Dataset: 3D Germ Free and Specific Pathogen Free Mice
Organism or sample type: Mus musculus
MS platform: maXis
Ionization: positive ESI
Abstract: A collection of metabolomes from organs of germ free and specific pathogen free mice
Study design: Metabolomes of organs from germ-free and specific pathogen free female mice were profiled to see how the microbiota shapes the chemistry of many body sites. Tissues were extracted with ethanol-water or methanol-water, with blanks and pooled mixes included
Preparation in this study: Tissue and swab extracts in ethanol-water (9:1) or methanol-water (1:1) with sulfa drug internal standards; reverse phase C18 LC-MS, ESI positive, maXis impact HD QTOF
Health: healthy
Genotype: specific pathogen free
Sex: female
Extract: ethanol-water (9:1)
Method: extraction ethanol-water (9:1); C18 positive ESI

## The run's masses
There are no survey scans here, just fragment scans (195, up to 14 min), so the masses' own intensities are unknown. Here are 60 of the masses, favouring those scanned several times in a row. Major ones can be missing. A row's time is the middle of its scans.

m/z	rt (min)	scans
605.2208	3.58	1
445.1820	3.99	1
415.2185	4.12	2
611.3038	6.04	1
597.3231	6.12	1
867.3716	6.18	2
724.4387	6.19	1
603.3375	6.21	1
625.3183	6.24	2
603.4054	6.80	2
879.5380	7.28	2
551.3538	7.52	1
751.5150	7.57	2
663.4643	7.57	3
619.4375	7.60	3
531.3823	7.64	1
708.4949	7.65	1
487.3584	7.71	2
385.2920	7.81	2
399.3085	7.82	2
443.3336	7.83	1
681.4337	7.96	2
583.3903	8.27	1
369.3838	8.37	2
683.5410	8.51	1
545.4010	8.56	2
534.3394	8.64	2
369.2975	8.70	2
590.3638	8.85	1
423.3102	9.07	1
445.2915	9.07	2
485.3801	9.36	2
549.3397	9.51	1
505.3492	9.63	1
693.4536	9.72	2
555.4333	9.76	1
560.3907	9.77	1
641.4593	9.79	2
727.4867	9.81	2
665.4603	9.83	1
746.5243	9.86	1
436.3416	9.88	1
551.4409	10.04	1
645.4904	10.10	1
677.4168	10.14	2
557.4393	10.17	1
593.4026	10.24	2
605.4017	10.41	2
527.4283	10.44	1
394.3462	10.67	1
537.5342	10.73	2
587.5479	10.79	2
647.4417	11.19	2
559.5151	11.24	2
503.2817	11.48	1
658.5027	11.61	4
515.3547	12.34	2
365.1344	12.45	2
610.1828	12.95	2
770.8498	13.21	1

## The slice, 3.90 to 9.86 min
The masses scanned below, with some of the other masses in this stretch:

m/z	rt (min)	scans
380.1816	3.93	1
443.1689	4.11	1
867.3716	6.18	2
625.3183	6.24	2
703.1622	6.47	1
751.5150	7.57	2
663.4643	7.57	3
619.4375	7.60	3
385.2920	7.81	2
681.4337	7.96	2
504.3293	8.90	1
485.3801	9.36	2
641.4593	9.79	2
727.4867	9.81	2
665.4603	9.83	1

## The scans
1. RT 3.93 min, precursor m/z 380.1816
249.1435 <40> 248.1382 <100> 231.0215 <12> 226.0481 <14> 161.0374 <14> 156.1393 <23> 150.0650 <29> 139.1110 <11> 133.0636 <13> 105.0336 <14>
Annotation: Ion C18H26N3O6+, likely [M+H]+ of C18H25N3O6; structure open. This scan alone may not settle the call.
Chance of each structure for C18H25N3O6 [M+H]+:
  CCCCCC(=O)Cc1cnc2ccn(C3OC(CO)C(O)C3O)c(=O)n12: 0.24
  none of these: 0.76
Assigned peaks:
  248.1382 C13H18N3O2+
  226.0481 C10H10O6+•
  139.1110 C9H15O+
  133.0636 C7H7N3+•
  105.0336 C7H5O+

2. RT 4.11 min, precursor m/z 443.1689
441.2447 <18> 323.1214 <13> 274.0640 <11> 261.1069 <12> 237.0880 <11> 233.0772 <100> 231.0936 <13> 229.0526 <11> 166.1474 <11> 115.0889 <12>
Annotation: Ion formula probably C22H28NaO8+. This scan alone may not settle the call.
Assigned peaks:
  237.0880 C14H14NaO2+
  233.0772 C11H14NaO4+

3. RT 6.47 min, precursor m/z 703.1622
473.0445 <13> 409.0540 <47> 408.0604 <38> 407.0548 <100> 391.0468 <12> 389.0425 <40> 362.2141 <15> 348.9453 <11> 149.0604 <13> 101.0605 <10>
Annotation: By mass alone: 101.0605 C5H9O2+.

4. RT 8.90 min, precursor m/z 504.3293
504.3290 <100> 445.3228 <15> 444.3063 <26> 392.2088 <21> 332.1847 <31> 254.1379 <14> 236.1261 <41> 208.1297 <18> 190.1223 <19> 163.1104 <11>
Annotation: The ion is C27H47NNaO6+. This scan alone may not settle the call.

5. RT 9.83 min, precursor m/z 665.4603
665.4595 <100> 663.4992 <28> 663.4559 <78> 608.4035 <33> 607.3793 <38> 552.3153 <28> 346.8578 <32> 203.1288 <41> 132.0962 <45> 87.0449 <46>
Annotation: By mass alone: 87.0449 C4H7O2+.

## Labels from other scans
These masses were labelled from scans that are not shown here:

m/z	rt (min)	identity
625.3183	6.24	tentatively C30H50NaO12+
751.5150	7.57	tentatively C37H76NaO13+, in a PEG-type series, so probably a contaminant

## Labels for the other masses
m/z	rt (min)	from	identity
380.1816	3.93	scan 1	probably C18H25N3O6 [M+H]+
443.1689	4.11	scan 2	tentatively C22H28NaO8+
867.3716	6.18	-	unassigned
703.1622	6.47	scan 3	unassigned
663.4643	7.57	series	probably a PEG-type polymer or detergent, one of a series 44.026 Da apart in neutral mass
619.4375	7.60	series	probably a PEG-type polymer or detergent, one of a series 44.026 Da apart in neutral mass
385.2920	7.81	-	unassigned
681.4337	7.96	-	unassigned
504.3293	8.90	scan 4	probably C27H47NNaO6+
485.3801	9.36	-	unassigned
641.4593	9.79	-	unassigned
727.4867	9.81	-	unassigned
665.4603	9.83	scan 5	unassigned